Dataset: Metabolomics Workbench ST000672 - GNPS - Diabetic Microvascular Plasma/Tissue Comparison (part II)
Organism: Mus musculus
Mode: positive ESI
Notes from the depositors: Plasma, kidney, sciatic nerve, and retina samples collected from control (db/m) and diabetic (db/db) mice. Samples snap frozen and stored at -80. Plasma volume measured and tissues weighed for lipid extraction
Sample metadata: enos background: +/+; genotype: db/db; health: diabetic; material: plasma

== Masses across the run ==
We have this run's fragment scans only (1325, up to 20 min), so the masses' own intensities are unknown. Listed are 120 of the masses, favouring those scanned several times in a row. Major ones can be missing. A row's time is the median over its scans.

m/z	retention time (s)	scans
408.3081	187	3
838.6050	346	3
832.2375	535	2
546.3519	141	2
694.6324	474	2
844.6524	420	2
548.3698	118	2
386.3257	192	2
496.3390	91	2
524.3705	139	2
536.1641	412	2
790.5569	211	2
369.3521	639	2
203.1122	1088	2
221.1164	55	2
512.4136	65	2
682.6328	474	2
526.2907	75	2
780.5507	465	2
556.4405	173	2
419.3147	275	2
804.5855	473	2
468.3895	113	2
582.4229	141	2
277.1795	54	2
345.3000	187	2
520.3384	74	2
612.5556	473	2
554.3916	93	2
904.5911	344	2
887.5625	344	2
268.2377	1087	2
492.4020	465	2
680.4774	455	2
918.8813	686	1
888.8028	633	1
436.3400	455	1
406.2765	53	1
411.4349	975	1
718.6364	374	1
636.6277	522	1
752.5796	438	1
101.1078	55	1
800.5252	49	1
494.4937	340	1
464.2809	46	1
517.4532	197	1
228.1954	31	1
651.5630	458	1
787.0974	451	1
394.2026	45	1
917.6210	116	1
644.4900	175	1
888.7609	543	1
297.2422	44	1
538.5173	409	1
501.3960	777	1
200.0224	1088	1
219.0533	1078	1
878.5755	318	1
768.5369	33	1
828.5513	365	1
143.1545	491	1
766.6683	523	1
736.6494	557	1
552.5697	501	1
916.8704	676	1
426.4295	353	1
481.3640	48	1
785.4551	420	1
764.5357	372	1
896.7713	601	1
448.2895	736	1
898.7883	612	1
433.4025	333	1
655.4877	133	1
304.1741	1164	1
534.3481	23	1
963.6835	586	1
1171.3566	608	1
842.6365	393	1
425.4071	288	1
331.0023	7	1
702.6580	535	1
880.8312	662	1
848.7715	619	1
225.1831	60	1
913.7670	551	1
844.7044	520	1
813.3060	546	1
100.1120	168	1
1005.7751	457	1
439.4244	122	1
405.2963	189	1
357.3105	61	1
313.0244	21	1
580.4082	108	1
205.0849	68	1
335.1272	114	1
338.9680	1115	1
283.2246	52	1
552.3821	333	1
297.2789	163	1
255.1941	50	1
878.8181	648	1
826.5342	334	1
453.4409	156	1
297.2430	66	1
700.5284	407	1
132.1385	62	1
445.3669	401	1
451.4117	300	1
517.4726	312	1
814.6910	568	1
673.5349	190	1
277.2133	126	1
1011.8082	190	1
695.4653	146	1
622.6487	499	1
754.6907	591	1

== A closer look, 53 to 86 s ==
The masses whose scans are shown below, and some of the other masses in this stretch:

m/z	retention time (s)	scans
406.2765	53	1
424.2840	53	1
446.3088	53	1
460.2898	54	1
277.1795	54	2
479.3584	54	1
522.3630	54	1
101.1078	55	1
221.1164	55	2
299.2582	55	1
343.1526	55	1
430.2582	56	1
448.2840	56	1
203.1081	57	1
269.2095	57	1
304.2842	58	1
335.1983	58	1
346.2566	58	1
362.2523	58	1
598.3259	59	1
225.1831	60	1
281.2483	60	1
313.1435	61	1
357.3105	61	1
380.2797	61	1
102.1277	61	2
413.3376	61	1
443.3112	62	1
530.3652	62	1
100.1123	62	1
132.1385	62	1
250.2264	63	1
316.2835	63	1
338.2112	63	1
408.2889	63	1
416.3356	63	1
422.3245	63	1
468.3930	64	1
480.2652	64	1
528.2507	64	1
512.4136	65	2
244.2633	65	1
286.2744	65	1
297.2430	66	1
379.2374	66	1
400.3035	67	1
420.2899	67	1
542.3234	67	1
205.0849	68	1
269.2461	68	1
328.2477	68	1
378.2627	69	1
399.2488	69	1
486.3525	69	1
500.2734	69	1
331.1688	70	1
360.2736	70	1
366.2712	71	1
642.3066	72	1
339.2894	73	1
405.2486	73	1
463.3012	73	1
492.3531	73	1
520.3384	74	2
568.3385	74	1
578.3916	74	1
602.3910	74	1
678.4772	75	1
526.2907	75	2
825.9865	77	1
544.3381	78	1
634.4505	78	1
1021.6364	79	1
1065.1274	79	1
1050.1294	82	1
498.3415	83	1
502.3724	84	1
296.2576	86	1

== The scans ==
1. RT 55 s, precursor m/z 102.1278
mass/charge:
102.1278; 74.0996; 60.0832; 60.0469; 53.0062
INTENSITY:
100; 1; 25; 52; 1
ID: Tentative composition C6H16N+.

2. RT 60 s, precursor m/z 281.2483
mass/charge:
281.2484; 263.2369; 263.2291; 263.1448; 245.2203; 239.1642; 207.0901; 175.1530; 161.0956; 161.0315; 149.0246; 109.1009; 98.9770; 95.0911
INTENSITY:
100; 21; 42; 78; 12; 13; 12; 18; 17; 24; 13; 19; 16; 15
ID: Tentative composition C18H33O2+. This scan alone may not settle the call.

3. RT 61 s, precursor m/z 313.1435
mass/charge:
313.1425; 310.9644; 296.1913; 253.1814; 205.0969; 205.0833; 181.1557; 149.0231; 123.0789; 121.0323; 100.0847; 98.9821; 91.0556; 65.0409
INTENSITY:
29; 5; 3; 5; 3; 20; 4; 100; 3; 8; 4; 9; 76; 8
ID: [M+H]+ of C19H20O4; probably Benzyl butyl phthalate, CCCCOC(=O)c1ccccc1C(=O)OCc1ccccc1 or a near isomer. Estimated probability 0.79. Likely class: Benzene and substituted derivatives. This scan alone may not settle the call.
Peak assignments: 91.0556: C7H7+ | 149.0231: C8H5O3+ | 313.1425: C19H21O4+ precursor

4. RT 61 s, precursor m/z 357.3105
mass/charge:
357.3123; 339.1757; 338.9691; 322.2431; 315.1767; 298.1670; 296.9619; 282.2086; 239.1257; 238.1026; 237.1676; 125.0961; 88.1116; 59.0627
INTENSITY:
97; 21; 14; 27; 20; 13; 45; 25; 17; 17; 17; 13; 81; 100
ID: Low-mass fragments fit 88.1116 C5H14N+.

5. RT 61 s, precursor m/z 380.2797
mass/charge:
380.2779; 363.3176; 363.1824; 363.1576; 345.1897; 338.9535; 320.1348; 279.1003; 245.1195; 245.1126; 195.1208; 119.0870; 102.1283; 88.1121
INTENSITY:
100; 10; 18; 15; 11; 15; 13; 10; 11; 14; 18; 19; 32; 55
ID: Tentative composition C22H38NO4+.

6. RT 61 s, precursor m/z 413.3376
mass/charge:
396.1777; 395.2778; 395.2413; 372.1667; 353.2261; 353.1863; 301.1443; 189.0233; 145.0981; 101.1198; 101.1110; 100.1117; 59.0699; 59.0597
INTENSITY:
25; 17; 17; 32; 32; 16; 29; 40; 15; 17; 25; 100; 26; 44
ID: Low-mass fragments fit 100.1117 C6H14N+, 59.0597 C2H7N2+.

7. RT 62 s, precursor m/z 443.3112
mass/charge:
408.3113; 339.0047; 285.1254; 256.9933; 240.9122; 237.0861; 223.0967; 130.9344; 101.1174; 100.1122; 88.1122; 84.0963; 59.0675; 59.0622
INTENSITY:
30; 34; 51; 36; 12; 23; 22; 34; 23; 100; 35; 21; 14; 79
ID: Low-mass fragments fit 100.1122 C6H14N+, 88.1122 C5H14N+.

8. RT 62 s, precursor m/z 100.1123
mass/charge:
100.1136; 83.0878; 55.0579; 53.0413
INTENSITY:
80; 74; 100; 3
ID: Tentative composition C6H14N+. This scan alone may not settle the call.

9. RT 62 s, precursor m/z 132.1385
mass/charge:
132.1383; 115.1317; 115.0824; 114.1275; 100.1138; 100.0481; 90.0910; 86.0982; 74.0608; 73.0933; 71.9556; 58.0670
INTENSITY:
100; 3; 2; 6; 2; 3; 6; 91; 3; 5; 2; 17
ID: The ion is C7H18NO+. This scan alone may not settle the call. Some main peaks are unassigned, so the spectrum may be mixed.

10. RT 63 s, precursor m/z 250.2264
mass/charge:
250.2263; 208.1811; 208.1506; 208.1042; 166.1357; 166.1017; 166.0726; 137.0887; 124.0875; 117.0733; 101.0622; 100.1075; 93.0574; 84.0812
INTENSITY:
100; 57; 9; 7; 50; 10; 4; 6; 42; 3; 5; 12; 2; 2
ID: Ion C15H28N3+, likely [M+H]+ of C15H27N3; structure open. Estimated probability 0.84.
Peak assignments: 124.0875: C6H10N3+ | 166.1357: C9H16N3+ loss of C6H12 | 208.1811: C12H22N3+ loss of C3H6 | 250.2263: C15H28N3+ precursor

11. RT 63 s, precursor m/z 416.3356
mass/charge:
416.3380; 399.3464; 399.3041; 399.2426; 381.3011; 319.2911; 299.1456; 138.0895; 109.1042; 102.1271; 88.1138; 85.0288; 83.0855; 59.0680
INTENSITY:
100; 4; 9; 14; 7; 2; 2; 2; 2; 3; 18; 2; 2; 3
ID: Losses from the precursor: H2O + NH3 to 381.3011. Low-mass fragments fit 102.1271 C6H16N+, 85.0288 C4H5O2+, 83.0855 C6H11+.

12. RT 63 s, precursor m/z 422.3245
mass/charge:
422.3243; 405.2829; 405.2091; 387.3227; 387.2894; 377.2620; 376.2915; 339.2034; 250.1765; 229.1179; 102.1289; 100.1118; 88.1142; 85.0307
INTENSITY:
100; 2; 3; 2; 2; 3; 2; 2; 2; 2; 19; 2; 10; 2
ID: Tentative composition C23H45NNaO4+. Another ion of the same compound would help confirm this.

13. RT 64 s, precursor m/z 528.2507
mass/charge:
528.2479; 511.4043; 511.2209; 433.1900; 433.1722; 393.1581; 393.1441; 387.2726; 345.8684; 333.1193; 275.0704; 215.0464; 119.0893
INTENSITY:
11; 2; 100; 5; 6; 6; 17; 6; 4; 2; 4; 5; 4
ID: Tentative formulas, best first: C26H39N3NaO5S+ 0.15; C24H38N3O10+ 0.09.

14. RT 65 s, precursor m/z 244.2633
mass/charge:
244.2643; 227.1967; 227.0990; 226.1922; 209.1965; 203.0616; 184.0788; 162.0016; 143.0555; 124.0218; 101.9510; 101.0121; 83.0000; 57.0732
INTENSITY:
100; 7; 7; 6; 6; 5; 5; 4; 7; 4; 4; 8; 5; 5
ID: Unknown.

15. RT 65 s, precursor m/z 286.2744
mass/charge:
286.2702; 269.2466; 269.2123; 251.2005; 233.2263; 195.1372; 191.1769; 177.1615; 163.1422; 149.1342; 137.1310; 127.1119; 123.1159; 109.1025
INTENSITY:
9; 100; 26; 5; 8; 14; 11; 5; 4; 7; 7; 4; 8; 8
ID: Tentative composition C17H36NO2+. Another ion of the same compound would help confirm this. Estimated probability 0.73.
Peak assignments: 109.1025: C8H13+ | 123.1159: C9H15+ | 127.1119: C8H15O+ | 149.1342: C11H17+ | 233.2263: C17H29+ loss of 2 H2O + NH3 | 269.2466: C17H33O2+ loss of NH3

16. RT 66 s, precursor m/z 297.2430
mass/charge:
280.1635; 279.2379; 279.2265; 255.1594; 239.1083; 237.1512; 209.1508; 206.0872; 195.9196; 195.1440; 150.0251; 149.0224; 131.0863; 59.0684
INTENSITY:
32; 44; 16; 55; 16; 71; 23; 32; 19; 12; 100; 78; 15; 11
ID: The ion is C18H33O3+. This scan alone may not settle the call. Some main peaks are unassigned, so the spectrum may be mixed.

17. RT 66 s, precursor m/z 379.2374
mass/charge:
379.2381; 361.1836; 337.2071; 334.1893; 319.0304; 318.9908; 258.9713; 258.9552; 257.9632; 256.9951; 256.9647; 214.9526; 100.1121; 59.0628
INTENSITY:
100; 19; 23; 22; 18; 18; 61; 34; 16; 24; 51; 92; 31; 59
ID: The ion is C24H31N2O2+. Another ion of the same compound would help confirm this.

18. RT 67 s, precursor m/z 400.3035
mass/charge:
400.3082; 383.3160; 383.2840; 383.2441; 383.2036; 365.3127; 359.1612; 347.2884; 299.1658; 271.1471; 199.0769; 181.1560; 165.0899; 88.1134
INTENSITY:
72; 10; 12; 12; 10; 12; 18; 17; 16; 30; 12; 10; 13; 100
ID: Tentative composition C22H42NO5+. This scan alone may not settle the call.

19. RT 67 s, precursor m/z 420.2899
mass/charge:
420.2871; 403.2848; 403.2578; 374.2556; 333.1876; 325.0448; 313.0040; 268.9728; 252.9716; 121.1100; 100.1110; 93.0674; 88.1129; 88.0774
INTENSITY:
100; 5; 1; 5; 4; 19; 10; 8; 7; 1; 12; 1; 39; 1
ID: Low-mass fragments fit 100.1110 C6H14N+, 88.1129 C5H14N+.

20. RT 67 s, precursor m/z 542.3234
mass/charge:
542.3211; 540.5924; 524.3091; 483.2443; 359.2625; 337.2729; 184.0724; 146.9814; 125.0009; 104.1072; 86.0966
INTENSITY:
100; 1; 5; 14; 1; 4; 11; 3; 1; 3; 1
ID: Tentative composition C26H50NNaO7P+. Estimated probability 0.87. Likely class: Glycerophospholipids.
Peak assignments: 86.0966: C5H12N+ | 104.1072: C5H14NO+ | 146.9814: C2H5NaO4P+ | 524.3091: C26H48NNaO6P+ loss of H2O | 542.3211: C26H50NNaO7P+ precursor

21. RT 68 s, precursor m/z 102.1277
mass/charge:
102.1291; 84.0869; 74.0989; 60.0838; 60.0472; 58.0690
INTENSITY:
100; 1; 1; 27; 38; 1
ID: Tentative composition C6H16N+.

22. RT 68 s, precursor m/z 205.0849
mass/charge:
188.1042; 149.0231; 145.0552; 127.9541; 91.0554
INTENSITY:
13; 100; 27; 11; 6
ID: Tentative composition C12H13O3+. Estimated probability 0.60.
Peak assignments: 91.0554: C7H7+ | 149.0231: C8H5O3+ loss of C4H8

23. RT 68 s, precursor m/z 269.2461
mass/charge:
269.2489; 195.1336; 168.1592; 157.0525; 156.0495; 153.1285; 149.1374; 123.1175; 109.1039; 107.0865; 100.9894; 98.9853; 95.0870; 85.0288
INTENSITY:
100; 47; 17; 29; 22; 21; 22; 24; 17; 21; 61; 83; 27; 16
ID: Tentative composition C17H33O2+. This scan alone may not settle the call.

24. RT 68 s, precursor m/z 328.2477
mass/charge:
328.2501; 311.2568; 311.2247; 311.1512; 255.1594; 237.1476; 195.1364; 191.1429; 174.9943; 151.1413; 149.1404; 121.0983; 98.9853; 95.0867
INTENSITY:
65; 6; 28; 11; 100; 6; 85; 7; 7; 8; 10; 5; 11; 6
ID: Low-mass fragments fit 149.1404 C5H17N4O+, 95.0867 C7H11+.

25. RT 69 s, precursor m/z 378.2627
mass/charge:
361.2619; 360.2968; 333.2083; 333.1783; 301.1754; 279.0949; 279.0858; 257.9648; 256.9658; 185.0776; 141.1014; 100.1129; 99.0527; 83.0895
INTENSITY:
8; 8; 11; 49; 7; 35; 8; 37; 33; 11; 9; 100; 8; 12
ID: Losses from the precursor: C2H7N to 333.2083. Low-mass fragments fit 100.1129 C6H14N+.

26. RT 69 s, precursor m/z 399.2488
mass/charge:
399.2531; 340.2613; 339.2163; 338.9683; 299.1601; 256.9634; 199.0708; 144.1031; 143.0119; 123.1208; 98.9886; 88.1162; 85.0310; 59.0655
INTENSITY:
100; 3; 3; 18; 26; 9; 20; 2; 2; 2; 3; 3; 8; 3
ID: The ion is C18H40O7P+. This scan alone may not settle the call.

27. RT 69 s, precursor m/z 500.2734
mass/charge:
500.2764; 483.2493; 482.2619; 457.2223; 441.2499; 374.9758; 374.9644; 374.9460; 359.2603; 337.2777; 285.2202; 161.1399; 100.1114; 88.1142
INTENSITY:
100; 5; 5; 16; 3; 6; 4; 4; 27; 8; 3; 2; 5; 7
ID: A weak lead: LPE 20:5, C25H42NO7P, [M+H]+. This scan alone may not settle the call. Estimated probability 0.70.
Peak assignments: 100.1114: C6H14N+ | 285.2202: C20H29O+ | 359.2603: C23H35O3+ | 483.2493: C25H40O7P+ loss of NH3 | 500.2764: C25H43NO7P+ precursor

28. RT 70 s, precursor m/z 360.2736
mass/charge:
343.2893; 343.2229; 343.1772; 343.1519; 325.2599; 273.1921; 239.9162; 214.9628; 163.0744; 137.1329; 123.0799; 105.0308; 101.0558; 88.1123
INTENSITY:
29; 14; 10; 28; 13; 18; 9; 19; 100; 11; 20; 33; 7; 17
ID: Tentative composition C19H38NO5+. Estimated probability 0.55.
Peak assignments: 88.1123: C5H14N+ | 123.0799: C8H11O+ | 137.1329: C10H17+ | 163.0744: C10H11O2+

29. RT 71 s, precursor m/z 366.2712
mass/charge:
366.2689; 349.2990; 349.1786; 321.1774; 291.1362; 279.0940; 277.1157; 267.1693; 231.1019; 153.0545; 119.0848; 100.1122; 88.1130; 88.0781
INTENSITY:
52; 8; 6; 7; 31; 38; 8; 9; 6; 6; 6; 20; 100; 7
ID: Low-mass fragments fit 100.1122 C6H14N+, 88.1130 C5H14N+.

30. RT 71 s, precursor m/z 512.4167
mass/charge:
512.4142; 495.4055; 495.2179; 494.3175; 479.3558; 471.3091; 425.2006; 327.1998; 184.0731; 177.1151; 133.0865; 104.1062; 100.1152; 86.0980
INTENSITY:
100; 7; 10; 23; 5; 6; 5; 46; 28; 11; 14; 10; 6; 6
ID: Low-mass fragments fit 104.1062 C5H14NO+, 86.0980 C5H12N+. Commonly read as 104.1062 (choline), though other structures fit.

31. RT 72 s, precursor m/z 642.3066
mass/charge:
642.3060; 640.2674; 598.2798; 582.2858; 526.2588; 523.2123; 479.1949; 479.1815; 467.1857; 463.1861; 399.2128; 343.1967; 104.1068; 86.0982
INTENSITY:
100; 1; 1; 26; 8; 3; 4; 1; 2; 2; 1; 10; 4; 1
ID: Losses from the precursor: C2H4O2 to 582.2858. Low-mass fragments fit 104.1068 C5H14NO+.

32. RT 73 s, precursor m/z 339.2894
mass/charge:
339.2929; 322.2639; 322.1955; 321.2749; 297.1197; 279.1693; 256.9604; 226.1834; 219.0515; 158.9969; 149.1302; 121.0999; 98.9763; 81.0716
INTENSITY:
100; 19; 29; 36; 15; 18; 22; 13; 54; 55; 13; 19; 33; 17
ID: Tentative composition C21H39O3+. This scan alone may not settle the call.

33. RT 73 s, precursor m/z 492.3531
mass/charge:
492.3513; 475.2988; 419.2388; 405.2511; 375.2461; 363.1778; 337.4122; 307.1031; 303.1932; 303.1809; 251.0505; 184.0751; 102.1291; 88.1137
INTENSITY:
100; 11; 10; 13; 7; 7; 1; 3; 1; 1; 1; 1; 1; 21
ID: Low-mass fragments fit 102.1291 C6H16N+, 88.1137 C5H14N+.

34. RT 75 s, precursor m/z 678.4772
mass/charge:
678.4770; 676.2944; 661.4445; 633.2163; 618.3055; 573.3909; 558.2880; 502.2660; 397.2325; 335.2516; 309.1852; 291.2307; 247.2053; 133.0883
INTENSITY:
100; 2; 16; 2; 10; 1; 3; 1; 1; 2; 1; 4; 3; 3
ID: The ion is C35H68NO11+.

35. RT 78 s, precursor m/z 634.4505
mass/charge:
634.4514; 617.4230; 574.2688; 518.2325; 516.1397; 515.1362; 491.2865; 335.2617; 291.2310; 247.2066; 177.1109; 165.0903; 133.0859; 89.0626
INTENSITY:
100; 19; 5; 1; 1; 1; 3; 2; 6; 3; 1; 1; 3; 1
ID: Tentatively Nonoxynol-9, CCCCCCCCCc1ccc(OCCOCCOCCOCCOCCOCCOCCOCCOCCO)cc1 (C33H60O10, [M+NH4]+). Estimated probability 0.62. Likely class: Phenol ethers.
Peak assignments: 133.0859: C6H13O3+ | 165.0903: C10H13O2+ | 177.1109: C8H17O4+ | 247.2066: C17H27O+ | 291.2310: C19H31O2+ | 491.2865: C24H43O10+ | 617.4230: C33H61O10+ loss of NH3 | 634.4514: C33H64NO10+ precursor
Structure candidates for C33H60O10 [M+NH4]+, most likely first: Nonoxynol-9, CCCCCCCCCc1ccc(OCCOCCOCCOCCOCCOCCOCCOCCOCCO)cc1 62% | CCC(C)CCC(CC)c1ccc(OCCOCCOCCOCCOCCOCCOCCOCCOCCO)cc1 7% | CCC(C)CC(C)(CC)c1ccc(OCCOCCOCCOCCOCCOCCOCCOCCOCCO)cc1 6% | CCCCCCC(C)(C)c1ccc(OCCOCCOCCOCCOCCOCCOCCOCCOCCO)cc1 4% | not listed 21%

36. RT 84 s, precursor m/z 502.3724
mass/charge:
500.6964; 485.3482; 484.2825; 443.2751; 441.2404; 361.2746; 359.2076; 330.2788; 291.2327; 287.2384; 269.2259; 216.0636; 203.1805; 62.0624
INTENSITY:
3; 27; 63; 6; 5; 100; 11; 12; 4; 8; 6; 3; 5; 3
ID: Tentative composition C27H52NO7+. This scan alone may not settle the call.

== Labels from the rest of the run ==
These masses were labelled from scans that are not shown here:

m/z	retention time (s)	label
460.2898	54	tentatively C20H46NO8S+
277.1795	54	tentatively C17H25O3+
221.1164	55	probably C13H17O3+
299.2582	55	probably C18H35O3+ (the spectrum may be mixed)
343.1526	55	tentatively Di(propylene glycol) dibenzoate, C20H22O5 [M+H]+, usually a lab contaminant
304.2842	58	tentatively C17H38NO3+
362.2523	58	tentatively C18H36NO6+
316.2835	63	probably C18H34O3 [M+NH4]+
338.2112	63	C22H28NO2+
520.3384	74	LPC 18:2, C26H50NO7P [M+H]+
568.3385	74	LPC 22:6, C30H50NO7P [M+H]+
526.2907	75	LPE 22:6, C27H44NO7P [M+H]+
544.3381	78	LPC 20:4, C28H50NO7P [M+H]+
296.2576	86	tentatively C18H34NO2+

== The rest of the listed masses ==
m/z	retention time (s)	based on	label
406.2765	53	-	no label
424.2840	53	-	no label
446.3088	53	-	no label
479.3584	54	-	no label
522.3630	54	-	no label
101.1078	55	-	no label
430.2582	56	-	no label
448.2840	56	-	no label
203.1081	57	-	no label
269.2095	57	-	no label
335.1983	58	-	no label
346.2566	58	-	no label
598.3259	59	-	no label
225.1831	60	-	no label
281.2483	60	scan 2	tentatively C18H33O2+
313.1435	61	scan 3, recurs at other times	likely Benzyl butyl phthalate or an isomer, C19H20O4 [M+H]+, usually a lab contaminant (perhaps background, or a peak's tail)
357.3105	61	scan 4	no label
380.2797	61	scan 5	tentatively C22H38NO4+
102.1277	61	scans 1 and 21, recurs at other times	tentatively C6H16N+ (perhaps background, or a peak's tail)
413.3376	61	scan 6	no label
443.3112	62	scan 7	no label
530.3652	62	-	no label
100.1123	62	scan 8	tentatively C6H14N+
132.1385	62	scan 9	probably C7H18NO+ (the spectrum may be mixed)
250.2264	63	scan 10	probably C15H27N3 [M+H]+
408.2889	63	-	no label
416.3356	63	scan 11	no label
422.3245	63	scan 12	tentatively C23H45NNaO4+
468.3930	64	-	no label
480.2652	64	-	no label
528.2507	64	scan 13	no label
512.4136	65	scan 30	no label
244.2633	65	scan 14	no label
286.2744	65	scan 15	tentatively C17H36NO2+
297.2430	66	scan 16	probably C18H33O3+ (the spectrum may be mixed)
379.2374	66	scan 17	probably C24H31N2O2+
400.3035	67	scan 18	tentatively C22H42NO5+
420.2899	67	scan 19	no label
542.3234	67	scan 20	tentatively C26H50NNaO7P+
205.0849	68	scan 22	tentatively C12H13O3+
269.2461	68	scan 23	tentatively C17H33O2+
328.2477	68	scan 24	no label
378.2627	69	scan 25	no label
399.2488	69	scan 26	probably C18H40O7P+
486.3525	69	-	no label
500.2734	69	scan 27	tentatively LPE 20:5, C25H42NO7P [M+H]+
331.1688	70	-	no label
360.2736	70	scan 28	tentatively C19H38NO5+
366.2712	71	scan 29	no label
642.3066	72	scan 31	no label
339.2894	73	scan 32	tentatively C21H39O3+
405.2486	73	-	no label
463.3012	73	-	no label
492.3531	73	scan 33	no label
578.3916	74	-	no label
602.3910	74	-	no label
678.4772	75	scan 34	probably C35H68NO11+
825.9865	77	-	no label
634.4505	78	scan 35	tentatively Nonoxynol-9, C33H60O10 [M+NH4]+, usually a lab contaminant
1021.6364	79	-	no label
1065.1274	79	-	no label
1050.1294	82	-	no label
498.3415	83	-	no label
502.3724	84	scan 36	tentatively C27H52NO7+